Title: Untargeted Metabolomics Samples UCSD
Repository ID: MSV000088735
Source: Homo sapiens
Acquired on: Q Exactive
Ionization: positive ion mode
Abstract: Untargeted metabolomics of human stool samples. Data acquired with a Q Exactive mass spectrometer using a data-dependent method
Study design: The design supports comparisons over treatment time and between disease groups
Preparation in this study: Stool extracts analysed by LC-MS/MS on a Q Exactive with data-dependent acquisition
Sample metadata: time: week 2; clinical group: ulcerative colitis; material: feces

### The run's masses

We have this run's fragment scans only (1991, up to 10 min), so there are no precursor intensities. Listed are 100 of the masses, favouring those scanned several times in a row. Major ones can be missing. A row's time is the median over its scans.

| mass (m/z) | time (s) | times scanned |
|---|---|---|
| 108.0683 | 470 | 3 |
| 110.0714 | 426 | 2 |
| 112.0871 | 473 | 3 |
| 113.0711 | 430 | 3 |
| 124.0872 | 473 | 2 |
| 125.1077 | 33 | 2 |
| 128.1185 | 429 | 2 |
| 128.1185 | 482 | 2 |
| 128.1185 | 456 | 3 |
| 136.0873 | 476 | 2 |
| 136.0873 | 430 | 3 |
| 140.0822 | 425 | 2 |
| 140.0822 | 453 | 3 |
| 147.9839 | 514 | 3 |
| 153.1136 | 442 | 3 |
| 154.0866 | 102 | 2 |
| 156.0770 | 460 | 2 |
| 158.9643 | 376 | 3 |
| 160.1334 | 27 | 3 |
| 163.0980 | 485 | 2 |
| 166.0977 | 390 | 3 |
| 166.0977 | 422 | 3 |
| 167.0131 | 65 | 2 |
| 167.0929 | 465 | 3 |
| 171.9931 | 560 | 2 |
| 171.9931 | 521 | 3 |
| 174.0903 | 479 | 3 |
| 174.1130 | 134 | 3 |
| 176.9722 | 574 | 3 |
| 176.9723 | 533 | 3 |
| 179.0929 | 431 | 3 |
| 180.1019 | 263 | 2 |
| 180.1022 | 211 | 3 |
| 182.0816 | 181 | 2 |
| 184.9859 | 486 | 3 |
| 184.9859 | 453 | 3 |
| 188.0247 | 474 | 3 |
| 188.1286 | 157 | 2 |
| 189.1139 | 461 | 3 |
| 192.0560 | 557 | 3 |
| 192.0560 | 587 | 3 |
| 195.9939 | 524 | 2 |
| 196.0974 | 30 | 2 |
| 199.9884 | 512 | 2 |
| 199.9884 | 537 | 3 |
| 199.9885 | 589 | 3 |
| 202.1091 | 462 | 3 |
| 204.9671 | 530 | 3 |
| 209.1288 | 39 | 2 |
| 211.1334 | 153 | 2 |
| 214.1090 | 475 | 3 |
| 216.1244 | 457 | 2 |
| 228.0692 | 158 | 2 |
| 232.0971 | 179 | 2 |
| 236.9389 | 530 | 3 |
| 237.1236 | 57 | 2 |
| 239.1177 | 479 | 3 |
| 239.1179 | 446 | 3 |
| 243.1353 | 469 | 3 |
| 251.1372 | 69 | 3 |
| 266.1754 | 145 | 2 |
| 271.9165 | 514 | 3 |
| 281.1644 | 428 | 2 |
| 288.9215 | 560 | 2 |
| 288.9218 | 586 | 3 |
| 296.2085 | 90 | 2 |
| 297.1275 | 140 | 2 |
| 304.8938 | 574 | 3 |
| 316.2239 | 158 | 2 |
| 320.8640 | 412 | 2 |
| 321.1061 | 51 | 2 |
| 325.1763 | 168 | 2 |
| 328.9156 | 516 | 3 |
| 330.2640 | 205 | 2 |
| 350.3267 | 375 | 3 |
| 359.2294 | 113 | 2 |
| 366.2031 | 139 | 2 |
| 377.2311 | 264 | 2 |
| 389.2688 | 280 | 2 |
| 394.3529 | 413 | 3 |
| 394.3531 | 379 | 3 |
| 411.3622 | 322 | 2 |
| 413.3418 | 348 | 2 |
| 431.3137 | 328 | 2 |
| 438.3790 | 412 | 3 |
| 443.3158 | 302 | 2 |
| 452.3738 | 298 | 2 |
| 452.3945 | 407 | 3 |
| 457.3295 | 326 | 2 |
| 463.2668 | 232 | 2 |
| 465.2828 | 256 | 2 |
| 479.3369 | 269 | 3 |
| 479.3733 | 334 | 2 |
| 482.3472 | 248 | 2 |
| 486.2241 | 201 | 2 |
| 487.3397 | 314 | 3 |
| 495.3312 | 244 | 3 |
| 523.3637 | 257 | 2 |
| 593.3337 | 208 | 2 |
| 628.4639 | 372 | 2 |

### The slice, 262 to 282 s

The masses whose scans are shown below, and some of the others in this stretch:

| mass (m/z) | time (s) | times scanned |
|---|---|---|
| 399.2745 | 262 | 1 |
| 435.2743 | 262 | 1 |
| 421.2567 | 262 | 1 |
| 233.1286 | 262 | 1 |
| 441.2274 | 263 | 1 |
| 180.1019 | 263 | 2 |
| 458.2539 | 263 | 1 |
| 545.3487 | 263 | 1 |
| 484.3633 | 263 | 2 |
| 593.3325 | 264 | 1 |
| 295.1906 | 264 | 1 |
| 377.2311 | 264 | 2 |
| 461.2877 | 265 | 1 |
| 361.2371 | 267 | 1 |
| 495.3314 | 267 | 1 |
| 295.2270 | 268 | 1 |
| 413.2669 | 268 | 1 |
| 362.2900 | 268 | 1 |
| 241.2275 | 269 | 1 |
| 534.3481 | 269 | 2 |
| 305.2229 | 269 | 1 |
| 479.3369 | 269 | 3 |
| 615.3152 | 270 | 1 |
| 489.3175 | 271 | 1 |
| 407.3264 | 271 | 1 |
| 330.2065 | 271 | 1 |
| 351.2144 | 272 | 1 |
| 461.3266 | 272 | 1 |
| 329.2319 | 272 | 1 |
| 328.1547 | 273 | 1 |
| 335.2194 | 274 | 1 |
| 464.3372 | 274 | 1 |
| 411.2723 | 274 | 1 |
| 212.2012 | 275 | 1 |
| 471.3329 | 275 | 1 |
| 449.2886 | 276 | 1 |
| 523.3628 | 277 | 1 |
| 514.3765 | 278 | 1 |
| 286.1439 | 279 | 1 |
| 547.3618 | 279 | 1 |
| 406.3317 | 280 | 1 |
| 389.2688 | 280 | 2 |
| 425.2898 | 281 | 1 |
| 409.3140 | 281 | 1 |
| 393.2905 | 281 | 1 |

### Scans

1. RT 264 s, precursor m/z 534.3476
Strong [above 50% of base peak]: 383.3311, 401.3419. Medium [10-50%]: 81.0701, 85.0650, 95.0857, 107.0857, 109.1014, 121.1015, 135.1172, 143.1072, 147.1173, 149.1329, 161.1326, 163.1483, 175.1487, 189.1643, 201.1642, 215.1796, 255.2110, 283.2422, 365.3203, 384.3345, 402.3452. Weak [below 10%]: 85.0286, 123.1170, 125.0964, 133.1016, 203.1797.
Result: Ion C27H52NO7S+, likely [M+NH4]+ of C27H48O7S; structure open.
Peaks:
- 283.2422 = C21H31+
- 255.2110 = C19H27+
- 215.1796 = C16H23+
- 203.1797 = C15H23+
- 201.1642 = C15H21+
- 189.1643 = C14H21+
- 175.1487 = C13H19+
- 163.1483 = C12H19+
- 161.1326 = C12H17+
- 149.1329 = C11H17+
- 147.1173 = C11H15+
- 143.1072 = C8H15O2+
- 135.1172 = C10H15+
- 133.1016 = C10H13+
- 125.0964 = C8H13O+
- 123.1170 = C9H15+
- 121.1015 = C9H13+
- 109.1014 = C8H13+
- 107.0857 = C8H11+
- 95.0857 = C7H11+
- 85.0650 = C5H9O+
- 85.0286 = C4H5O2+
- 81.0701 = C6H9+

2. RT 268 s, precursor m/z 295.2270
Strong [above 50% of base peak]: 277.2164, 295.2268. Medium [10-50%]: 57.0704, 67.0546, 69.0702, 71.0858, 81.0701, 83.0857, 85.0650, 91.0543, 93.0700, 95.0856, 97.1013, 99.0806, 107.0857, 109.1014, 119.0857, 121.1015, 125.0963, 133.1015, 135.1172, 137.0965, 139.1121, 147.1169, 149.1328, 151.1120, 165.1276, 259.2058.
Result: The ion is C18H31O3+.
Peaks:
- 295.2268 = C18H31O3+ (precursor)
- 277.2164 = C18H29O2+ loss of H2O
- 259.2058 = C18H27O+ loss of 2 H2O
- 165.1276 = C11H17O+
- 151.1120 = C10H15O+
- 149.1328 = C11H17+
- 147.1169 = C11H15+
- 139.1121 = C9H15O+
- 137.0965 = C9H13O+
- 135.1172 = C10H15+
- 133.1015 = C10H13+
- 125.0963 = C8H13O+
- 121.1015 = C9H13+
- 119.0857 = C9H11+
- 109.1014 = C8H13+
- 107.0857 = C8H11+
- 99.0806 = C6H11O+
- 97.1013 = C7H13+
- 95.0856 = C7H11+
- 93.0700 = C7H9+
- 91.0543 = C7H7+
- 85.0650 = C5H9O+
- 83.0857 = C6H11+
- 81.0701 = C6H9+
- 71.0858 = C5H11+
- 69.0702 = C5H9+
- 67.0546 = C5H7+
- 57.0704 = C4H9+

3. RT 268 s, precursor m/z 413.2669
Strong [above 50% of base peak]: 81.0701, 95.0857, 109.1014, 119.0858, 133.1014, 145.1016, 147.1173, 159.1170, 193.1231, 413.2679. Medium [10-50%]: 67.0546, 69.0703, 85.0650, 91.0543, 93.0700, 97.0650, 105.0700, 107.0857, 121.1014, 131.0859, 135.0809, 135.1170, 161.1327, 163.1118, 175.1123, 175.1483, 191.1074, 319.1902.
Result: Tentative composition C24H38NaO4+.
Candidates for C24H38O4 [M+Na]+, with the chance of each:
- 3a,7k-chenodeoxy-cholic-acid, CC(CCC(=O)O)C1CCC2C3C(=O)CC4CC(O)CCC4(C)C3CCC12C, p=7%
- Apocholic acid, CC(CCC(=O)O)C1CCC2=C3CCC4CC(O)CCC4(C)C3CC(O)C21C, p=4%
- other, p=89%
Peaks:
- 413.2679 = C24H38NaO4+ (precursor)
- 319.1902 = C19H27O4+ loss of C5H11Na
- 193.1231 = C12H17O2+
- 191.1074 = C12H15O2+
- 175.1483 = C13H19+
- 175.1123 = C12H15O+
- 163.1118 = C11H15O+
- 161.1327 = C12H17+
- 159.1170 = C12H15+
- 147.1173 = C11H15+
- 145.1016 = C11H13+
- 135.1170 = C10H15+
- 135.0809 = C9H11O+
- 133.1014 = C10H13+
- 131.0859 = C10H11+
- 121.1014 = C9H13+
- 119.0858 = C9H11+
- 109.1014 = C8H13+
- 107.0857 = C8H11+
- 105.0700 = C8H9+
- 97.0650 = C6H9O+
- 95.0857 = C7H11+
- 93.0700 = C7H9+
- 91.0543 = C7H7+
- 85.0650 = C5H9O+
- 81.0701 = C6H9+
- 69.0703 = C5H9+
- 67.0546 = C5H7+

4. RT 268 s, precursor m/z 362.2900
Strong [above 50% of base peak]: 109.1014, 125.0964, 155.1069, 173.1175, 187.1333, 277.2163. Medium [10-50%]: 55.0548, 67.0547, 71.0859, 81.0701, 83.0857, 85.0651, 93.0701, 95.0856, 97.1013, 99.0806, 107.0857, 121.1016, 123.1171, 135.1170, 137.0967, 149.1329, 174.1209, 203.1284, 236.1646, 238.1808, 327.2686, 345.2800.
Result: Ion C19H40NO5+, likely [M+NH4]+ of C19H36O5; structure open.
Peaks:
- 277.2163 = C18H29O2+
- 203.1284 = C10H19O4+
- 187.1333 = C10H19O3+
- 173.1175 = C9H17O3+
- 155.1069 = C9H15O2+
- 149.1329 = C11H17+
- 137.0967 = C9H13O+
- 135.1170 = C10H15+
- 125.0964 = C8H13O+
- 123.1171 = C9H15+
- 121.1016 = C9H13+
- 109.1014 = C8H13+
- 107.0857 = C8H11+
- 99.0806 = C6H11O+
- 97.1013 = C7H13+
- 95.0856 = C7H11+
- 93.0701 = C7H9+
- 85.0651 = C5H9O+
- 83.0857 = C6H11+
- 81.0701 = C6H9+
- 71.0859 = C5H11+
- 67.0547 = C5H7+
- 55.0548 = C4H7+

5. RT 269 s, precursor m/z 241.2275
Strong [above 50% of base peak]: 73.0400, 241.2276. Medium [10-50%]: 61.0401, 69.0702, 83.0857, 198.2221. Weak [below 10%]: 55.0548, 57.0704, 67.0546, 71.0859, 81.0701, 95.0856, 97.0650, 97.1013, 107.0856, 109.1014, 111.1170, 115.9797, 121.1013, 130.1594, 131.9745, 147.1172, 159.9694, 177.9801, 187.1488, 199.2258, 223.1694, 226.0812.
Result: Ion C14H29N2O+, likely [M+H]+ of C14H28N2O; structure open.
Candidates for C14H28N2O [M+H]+, with the chance of each:
- 5,5-dipentyl-1,3-diazinan-2-one, CCCCCC1(CCCCC)CNC(=O)NC1, p=8%
- 4-undecylimidazolidin-2-one, CCCCCCCCCCCC1CNC(=O)N1, p=8%
- other, p=84%
Peaks:
- 241.2276 = C14H29N2O+ (precursor)
- 198.2221 = C13H28N+ loss of HNCO
- 130.1594 = C8H20N+
- 111.1170 = C8H15+
- 109.1014 = C8H13+
- 97.1013 = C7H13+
- 95.0856 = C7H11+
- 83.0857 = C6H11+
- 81.0701 = C6H9+
- 73.0400 = C2H5N2O+
- 71.0859 = C5H11+
- 69.0702 = C5H9+
- 67.0546 = C5H7+
- 57.0704 = C4H9+
- 55.0548 = C4H7+

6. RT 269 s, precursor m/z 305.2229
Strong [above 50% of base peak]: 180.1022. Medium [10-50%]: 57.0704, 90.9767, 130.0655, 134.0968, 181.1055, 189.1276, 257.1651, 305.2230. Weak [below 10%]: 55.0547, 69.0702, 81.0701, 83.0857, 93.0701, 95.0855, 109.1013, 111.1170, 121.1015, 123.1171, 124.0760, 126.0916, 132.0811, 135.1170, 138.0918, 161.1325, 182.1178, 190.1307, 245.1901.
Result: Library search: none. Tentative formulas, best first: C18H29N2O2+, score 0.34. By mass alone: 134.0968 C9H12N+, 132.0811 C9H10N+, 130.0655 C9H8N+, 109.1013 C8H13+, 95.0855 C7H11+, 83.0857 C6H11+, 81.0701 C6H9+, 69.0702 C5H9+, 57.0704 C4H9+.

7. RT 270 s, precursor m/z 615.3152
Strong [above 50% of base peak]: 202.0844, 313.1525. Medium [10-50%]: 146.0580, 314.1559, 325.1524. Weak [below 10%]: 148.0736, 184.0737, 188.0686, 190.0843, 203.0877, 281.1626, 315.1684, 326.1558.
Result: [M+Na]+ of C33H44N4O6, probably Urobilinogen, CCC1=C(C)C(Cc2[nH]c(Cc3[nH]c(CC4NC(=O)C(C)=C4CC)c(C)c3CCC(=O)O)c(CCC(=O)O)c2C)NC1=O.
Candidates for C33H44N4O6 [M+Na]+, with the chance of each:
- Urobilinogen, CCC1=C(C)C(Cc2[nH]c(Cc3[nH]c(CC4NC(=O)C(C)=C4CC)c(C)c3CCC(=O)O)c(CCC(=O)O)c2C)NC1=O, p=73%
- CCC1=C(C)C(Cc2[nH]c(Cc3[nH]c(CC4NC(=O)C(CC)=C4C)c(C)c3CCC(=O)O)c(CCC(=O)O)c2C)NC1=O, p=8%
- other, p=19%
Peaks:
- 315.1684 = C16H24N2NaO3+
- 281.1626 = C16H22N2NaO+
- 202.0844 = C10H13NNaO2+
- 190.0843 = C9H13NNaO2+
- 146.0580 = C7H9NNaO+

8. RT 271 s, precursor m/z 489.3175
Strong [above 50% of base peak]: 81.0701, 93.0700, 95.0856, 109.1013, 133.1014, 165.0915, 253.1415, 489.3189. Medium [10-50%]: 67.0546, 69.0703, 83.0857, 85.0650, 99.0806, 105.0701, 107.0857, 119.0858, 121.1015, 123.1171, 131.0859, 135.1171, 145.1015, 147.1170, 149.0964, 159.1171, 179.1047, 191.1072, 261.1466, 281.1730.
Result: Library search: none. No formula scored well. By mass alone: 165.0915 C10H13O2+, 159.1171 C12H15+, 149.0964 C10H13O+, 147.1170 C11H15+, 145.1015 C11H13+, 135.1171 C10H15+, 133.1014 C10H13+, 131.0859 C10H11+, 123.1171 C9H15+, 121.1015 C9H13+, 119.0858 C9H11+, 109.1013 C8H13+, 107.0857 C8H11+, 105.0701 C8H9+, 99.0806 C6H11O+, 95.0856 C7H11+, 93.0700 C7H9+, 85.0650 C5H9O+, 83.0857 C6H11+, 81.0701 C6H9+, 69.0703 C5H9+, 67.0546 C5H7+.

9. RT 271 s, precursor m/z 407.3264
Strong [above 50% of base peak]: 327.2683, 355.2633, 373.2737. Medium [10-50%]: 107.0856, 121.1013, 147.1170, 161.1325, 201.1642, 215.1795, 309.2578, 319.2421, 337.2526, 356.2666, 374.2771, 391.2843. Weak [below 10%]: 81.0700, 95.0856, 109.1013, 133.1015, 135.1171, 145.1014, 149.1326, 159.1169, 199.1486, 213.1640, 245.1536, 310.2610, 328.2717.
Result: Tentative composition C24H43N2O3+. This scan alone may not settle the call. Much of the strong signal is not assigned to this ion.

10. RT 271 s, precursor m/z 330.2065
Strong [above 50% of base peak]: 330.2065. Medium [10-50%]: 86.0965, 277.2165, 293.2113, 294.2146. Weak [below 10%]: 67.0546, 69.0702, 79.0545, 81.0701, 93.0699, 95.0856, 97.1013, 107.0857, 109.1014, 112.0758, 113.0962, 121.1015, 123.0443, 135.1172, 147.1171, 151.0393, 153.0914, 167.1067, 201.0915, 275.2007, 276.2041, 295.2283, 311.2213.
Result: Tentative composition C20H28NO3+.
Peaks:
- 330.2065 = C20H28NO3+ (precursor)
- 275.2007 = C18H27O2+ loss of C2HNO
- 201.0915 = C13H13O2+
- 167.1067 = C10H15O2+
- 153.0914 = C9H13O2+
- 151.0393 = C8H7O3+
- 147.1171 = C11H15+
- 135.1172 = C10H15+
- 123.0443 = C7H7O2+
- 121.1015 = C9H13+
- 113.0962 = C7H13O+
- 112.0758 = C6H10NO+
- 109.1014 = C8H13+
- 107.0857 = C8H11+
- 97.1013 = C7H13+
- 95.0856 = C7H11+
- 93.0699 = C7H9+
- 86.0965 = C5H12N+
- 81.0701 = C6H9+
- 79.0545 = C6H7+
- 69.0702 = C5H9+
- 67.0546 = C5H7+

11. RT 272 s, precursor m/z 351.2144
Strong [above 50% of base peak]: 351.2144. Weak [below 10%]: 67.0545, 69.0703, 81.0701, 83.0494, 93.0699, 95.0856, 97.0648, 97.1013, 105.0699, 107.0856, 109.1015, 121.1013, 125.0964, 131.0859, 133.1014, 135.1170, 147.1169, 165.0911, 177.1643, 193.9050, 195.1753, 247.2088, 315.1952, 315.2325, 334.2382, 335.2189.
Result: Ion C18H32NaO5+, likely [M+Na]+ of C18H32O5; structure open. This ion alone may not settle the call.
Peaks:
- 351.2144 = C18H32NaO5+ (precursor)
- 195.1753 = C13H23O+
- 177.1643 = C13H21+
- 165.0911 = C10H13O2+
- 147.1169 = C11H15+
- 135.1170 = C10H15+
- 133.1014 = C10H13+
- 131.0859 = C10H11+
- 125.0964 = C8H13O+
- 121.1013 = C9H13+
- 109.1015 = C8H13+
- 107.0856 = C8H11+
- 105.0699 = C8H9+
- 97.1013 = C7H13+
- 97.0648 = C6H9O+
- 95.0856 = C7H11+
- 93.0699 = C7H9+
- 83.0494 = C5H7O+
- 81.0701 = C6H9+
- 69.0703 = C5H9+
- 67.0545 = C5H7+

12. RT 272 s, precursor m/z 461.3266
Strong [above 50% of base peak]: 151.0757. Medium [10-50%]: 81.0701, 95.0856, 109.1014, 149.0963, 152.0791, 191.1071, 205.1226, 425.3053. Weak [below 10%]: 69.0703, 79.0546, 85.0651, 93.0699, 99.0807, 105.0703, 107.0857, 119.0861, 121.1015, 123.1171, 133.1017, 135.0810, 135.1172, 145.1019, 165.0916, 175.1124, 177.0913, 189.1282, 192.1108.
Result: Ion C28H45O5+, likely [M+H]+ of C28H44O5; structure open.
Peaks:
- 425.3053 = C28H41O3+ loss of 2 H2O
- 205.1226 = C13H17O2+
- 191.1071 = C12H15O2+
- 189.1282 = C13H17O+
- 177.0913 = C11H13O2+
- 175.1124 = C12H15O+
- 165.0916 = C10H13O2+
- 151.0757 = C9H11O2+
- 149.0963 = C10H13O+
- 145.1019 = C11H13+
- 135.1172 = C10H15+
- 135.0810 = C9H11O+
- 133.1017 = C10H13+
- 123.1171 = C9H15+
- 121.1015 = C9H13+
- 119.0861 = C9H11+
- 109.1014 = C8H13+
- 107.0857 = C8H11+
- 105.0703 = C8H9+
- 99.0807 = C6H11O+
- 95.0856 = C7H11+
- 93.0699 = C7H9+
- 85.0651 = C5H9O+
- 81.0701 = C6H9+
- 79.0546 = C6H7+
- 69.0703 = C5H9+

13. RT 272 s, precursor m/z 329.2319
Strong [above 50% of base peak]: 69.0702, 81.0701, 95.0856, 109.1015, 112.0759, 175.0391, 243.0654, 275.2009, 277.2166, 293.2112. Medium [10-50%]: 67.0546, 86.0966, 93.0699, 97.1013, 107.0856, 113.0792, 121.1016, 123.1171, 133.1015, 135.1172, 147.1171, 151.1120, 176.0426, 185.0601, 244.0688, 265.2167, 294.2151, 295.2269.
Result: Elutes with scan 11, and the two masses fit one molecule, C18H32O5, as [M+Na]+ there and [M+H]+ here. Going by this scan only: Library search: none. No formula scored well. Losses from the precursor: 2 H2O to 293.2112, 3 H2O to 275.2009, CH2O2 + H2O to 265.2167. By mass alone: 151.1120 C10H15O+, 147.1171 C11H15+, 135.1172 C10H15+, 133.1015 C10H13+, 123.1171 C9H15+, 121.1016 C9H13+, 112.0759 C6H10NO+, 109.1015 C8H13+, 107.0856 C8H11+, 97.1013 C7H13+, 95.0856 C7H11+, 93.0699 C7H9+, 86.0966 C5H12N+, 81.0701 C6H9+, 69.0702 C5H9+, 67.0546 C5H7+.

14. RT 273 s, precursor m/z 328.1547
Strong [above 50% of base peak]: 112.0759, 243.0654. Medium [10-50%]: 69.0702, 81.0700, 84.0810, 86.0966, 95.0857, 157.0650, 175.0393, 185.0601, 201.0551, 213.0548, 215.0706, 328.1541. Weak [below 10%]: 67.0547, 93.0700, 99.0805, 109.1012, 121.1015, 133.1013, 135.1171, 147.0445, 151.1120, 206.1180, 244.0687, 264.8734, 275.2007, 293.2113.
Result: Ion C19H22NO4+, likely [M+H]+ of C19H21NO4; structure open.
Peaks:
- 328.1541 = C19H22NO4+ (precursor)
- 243.0654 = C14H11O4+ loss of C5H11N
- 215.0706 = C13H11O3+
- 213.0548 = C13H9O3+
- 206.1180 = C12H16NO2+
- 201.0551 = C12H9O3+
- 185.0601 = C12H9O2+
- 175.0393 = C10H7O3+
- 157.0650 = C11H9O+
- 151.1120 = C10H15O+
- 147.0445 = C9H7O2+
- 135.1171 = C10H15+
- 133.1013 = C10H13+
- 121.1015 = C9H13+
- 112.0759 = C6H10NO+
- 109.1012 = C8H13+
- 99.0805 = C6H11O+
- 95.0857 = C7H11+
- 93.0700 = C7H9+
- 86.0966 = C5H12N+
- 84.0810 = C5H10N+
- 81.0700 = C6H9+
- 69.0702 = C5H9+
- 67.0547 = C5H7+

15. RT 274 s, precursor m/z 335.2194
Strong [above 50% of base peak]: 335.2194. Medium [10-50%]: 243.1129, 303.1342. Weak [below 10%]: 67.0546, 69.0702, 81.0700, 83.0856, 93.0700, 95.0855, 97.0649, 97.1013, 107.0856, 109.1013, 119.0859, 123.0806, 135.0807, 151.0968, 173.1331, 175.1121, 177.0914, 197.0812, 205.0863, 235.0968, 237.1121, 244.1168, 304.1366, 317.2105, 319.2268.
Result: Tentative composition C18H32NaO4+. This scan alone may not settle the call.

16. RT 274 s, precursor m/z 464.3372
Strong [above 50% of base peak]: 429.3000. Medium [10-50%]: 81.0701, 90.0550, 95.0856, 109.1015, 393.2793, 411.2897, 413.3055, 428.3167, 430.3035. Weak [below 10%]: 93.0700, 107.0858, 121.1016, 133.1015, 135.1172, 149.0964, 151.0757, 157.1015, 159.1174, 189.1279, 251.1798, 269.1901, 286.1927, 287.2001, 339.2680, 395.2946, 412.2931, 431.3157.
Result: [M+H]+ of C27H45NO5; a weak lead is Ala-DCA, CC(NC(=O)CCC(C)C1CCC2C3CCC4CC(O)CCC4(C)C3CC(O)C12C)C(=O)O or something close to it.
Peaks:
- 429.3000 = C27H41O4+ loss of H2O + NH3
- 428.3167 = C27H42NO3+ loss of 2 H2O
- 411.2897 = C27H39O3+ loss of 2 H2O + NH3
- 393.2793 = C27H37O2+
- 339.2680 = C24H35O+
- 287.2001 = C19H27O2+
- 251.1798 = C19H23+
- 189.1279 = C13H17O+
- 159.1174 = C12H15+
- 157.1015 = C12H13+
- 151.0757 = C9H11O2+
- 149.0964 = C10H13O+
- 135.1172 = C10H15+
- 133.1015 = C10H13+
- 121.1016 = C9H13+
- 109.1015 = C8H13+
- 107.0858 = C8H11+
- 95.0856 = C7H11+
- 93.0700 = C7H9+
- 90.0550 = C3H8NO2+
- 81.0701 = C6H9+

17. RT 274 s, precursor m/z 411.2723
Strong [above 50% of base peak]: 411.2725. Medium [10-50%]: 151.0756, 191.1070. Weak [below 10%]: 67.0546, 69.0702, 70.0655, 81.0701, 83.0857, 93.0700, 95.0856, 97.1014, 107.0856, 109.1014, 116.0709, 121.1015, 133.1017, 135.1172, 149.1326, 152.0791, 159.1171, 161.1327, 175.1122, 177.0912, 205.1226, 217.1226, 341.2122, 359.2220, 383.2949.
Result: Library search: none. No formula scored well. By mass alone: 161.1327 C12H17+, 159.1171 C12H15+, 149.1326 C11H17+, 135.1172 C10H15+, 133.1017 C10H13+, 121.1015 C9H13+, 116.0709 C5H10NO2+, 109.1014 C8H13+, 107.0856 C8H11+, 97.1014 C7H13+, 95.0856 C7H11+, 93.0700 C7H9+, 83.0857 C6H11+, 81.0701 C6H9+, 70.0655 C4H8N+, 69.0702 C5H9+, 67.0546 C5H7+.

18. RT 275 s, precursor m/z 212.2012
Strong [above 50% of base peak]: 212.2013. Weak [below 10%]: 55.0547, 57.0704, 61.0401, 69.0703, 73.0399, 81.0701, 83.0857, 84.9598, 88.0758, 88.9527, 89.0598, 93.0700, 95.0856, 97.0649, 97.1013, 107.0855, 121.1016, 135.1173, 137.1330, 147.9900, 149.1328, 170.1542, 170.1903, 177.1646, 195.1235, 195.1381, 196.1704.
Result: Ion C13H26NO+, likely [M+H]+ of C13H25NO; structure open.
Candidates for C13H25NO [M+H]+, with the chance of each:
- N-Ethyl-4-menthane-3-carboxamide, CCNC(=O)C1CC(C)CCC1C(C)C, p=28%
- other, p=72%
Peaks:
- 212.2013 = C13H26NO+ (precursor)
- 196.1704 = C12H22NO+ loss of CH4
- 177.1646 = C13H21+ loss of H2O + NH3
- 170.1903 = C11H24N+ loss of C2H2O
- 170.1542 = C10H20NO+ loss of C3H6
- 149.1328 = C11H17+
- 137.1330 = C10H17+ loss of C3H9NO
- 135.1173 = C10H15+
- 107.0855 = C8H11+
- 97.1013 = C7H13+
- 97.0649 = C6H9O+
- 95.0856 = C7H11+
- 93.0700 = C7H9+
- 88.0758 = C4H10NO+
- 83.0857 = C6H11+
- 81.0701 = C6H9+
- 69.0703 = C5H9+
- 57.0704 = C4H9+
- 55.0547 = C4H7+

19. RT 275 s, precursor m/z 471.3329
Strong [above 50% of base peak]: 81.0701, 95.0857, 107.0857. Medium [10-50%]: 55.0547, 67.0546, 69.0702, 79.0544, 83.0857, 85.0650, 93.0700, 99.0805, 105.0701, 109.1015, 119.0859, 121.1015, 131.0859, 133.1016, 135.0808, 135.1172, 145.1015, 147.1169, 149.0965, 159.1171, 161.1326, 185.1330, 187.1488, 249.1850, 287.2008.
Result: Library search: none. Tentative formulas, best first: C26H47O7+, score 0.63. Top candidate: [M+H]+ of C26H46O7. Assuming C26H47O7+: assigned ions: 249.1850 C16H25O2+, 187.1488 C14H19+, 185.1330 C14H17+, 161.1326 C12H17+, 159.1171 C12H15+, 149.0965 C10H13O+, 147.1169 C11H15+, 145.1015 C11H13+, 135.1172 C10H15+, 135.0808 C9H11O+, 133.1016 C10H13+, 131.0859 C10H11+, 121.1015 C9H13+, 119.0859 C9H11+, 109.1015 C8H13+, 107.0857 C8H11+, 105.0701 C8H9+, 99.0805 C6H11O+, 95.0857 C7H11+, 93.0700 C7H9+, 85.0650 C5H9O+, 83.0857 C6H11+, 81.0701 C6H9+, 79.0544 C6H7+, 69.0702 C5H9+, 67.0546 C5H7+, 55.0547 C4H7+.

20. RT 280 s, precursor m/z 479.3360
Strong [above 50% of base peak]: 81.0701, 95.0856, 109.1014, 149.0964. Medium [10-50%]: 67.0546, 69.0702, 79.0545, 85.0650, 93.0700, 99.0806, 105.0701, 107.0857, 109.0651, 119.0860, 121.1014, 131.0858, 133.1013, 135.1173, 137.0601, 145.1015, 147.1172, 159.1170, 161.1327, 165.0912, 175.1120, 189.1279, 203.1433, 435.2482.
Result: Tentative composition C28H47O6+. This scan alone may not settle the call.
Peaks:
- 203.1433 = C14H19O+
- 189.1279 = C13H17O+
- 175.1120 = C12H15O+
- 165.0912 = C10H13O2+
- 161.1327 = C12H17+
- 159.1170 = C12H15+
- 149.0964 = C10H13O+
- 147.1172 = C11H15+
- 145.1015 = C11H13+
- 137.0601 = C8H9O2+
- 135.1173 = C10H15+
- 133.1013 = C10H13+
- 131.0858 = C10H11+
- 121.1014 = C9H13+
- 119.0860 = C9H11+
- 109.1014 = C8H13+
- 109.0651 = C7H9O+
- 107.0857 = C8H11+
- 105.0701 = C8H9+
- 99.0806 = C6H11O+
- 95.0856 = C7H11+
- 93.0700 = C7H9+
- 85.0650 = C5H9O+
- 81.0701 = C6H9+
- 79.0545 = C6H7+
- 69.0702 = C5H9+
- 67.0546 = C5H7+

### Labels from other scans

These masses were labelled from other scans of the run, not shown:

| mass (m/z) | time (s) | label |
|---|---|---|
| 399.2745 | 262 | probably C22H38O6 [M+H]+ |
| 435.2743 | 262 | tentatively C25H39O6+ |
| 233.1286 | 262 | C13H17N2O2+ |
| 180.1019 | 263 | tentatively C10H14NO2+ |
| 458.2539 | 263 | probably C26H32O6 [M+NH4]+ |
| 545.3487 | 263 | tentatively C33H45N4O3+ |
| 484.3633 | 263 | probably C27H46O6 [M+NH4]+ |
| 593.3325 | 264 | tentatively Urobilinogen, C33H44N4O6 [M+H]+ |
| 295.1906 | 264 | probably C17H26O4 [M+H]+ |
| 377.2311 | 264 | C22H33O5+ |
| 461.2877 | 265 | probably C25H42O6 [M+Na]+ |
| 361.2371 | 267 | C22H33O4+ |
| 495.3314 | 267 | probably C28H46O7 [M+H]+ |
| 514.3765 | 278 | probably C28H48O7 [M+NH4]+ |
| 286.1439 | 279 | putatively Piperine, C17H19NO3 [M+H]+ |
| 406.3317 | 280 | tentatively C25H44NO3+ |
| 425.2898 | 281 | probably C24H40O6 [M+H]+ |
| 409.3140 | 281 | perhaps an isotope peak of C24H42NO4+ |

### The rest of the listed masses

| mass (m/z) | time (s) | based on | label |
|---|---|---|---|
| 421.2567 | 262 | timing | probably [M+Na]+ of the molecule that gives 399.2745 (C22H38O6) |
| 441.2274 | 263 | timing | probably [M+H]+ of the molecule that gives 458.2539 (C26H32O6) |
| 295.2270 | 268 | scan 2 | C18H31O3+ |
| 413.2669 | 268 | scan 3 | tentatively C24H38NaO4+ |
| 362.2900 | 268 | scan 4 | probably C19H36O5 [M+NH4]+ |
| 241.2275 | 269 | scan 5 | probably C14H28N2O [M+H]+ |
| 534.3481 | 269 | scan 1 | probably C27H48O7S [M+NH4]+ |
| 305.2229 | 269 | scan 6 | not assigned |
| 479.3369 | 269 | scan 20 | tentatively C28H47O6+ |
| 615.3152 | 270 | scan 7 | likely Urobilinogen, C33H44N4O6 [M+Na]+ |
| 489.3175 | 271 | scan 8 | not assigned |
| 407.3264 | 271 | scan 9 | tentatively C24H43N2O3+ (the spectrum may be mixed) |
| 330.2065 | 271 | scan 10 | tentatively C20H28NO3+ |
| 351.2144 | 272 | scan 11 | probably C18H32O5 [M+Na]+ |
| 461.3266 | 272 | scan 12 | probably C28H44O5 [M+H]+ |
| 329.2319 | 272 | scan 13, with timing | probably [M+H]+ of the molecule that gives 351.2144 (C18H32O5) |
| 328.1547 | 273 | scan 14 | probably C19H21NO4 [M+H]+ |
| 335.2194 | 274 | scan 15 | tentatively C18H32NaO4+ |
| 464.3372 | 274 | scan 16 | tentatively Ala-DCA or an isomer, C27H45NO5 [M+H]+ |
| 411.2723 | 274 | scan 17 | not assigned |
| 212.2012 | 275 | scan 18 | probably C13H25NO [M+H]+ |
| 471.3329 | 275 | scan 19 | not assigned |
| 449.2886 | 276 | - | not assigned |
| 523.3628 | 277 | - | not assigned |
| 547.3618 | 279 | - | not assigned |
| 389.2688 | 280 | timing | probably [M+H-2H2O]+ of the molecule that gives 425.2898 (C24H40O6) |
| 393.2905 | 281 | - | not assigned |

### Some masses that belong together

- At 262 s, 2 masses probably come from one molecule, C22H38O6: 399.2745 [M+H]+ and 421.2567 [M+Na]+.
- At 263 s, 2 masses probably come from one molecule, C26H32O6: 458.2539 [M+NH4]+ and 441.2274 [M+H]+.
- At 272 s, 2 masses probably come from one molecule, C18H32O5: 351.2144 [M+Na]+ and 329.2319 [M+H]+.
- At 281 s, 2 masses probably come from one molecule, C24H40O6: 425.2898 [M+H]+ and 389.2688 [M+H-2H2O]+.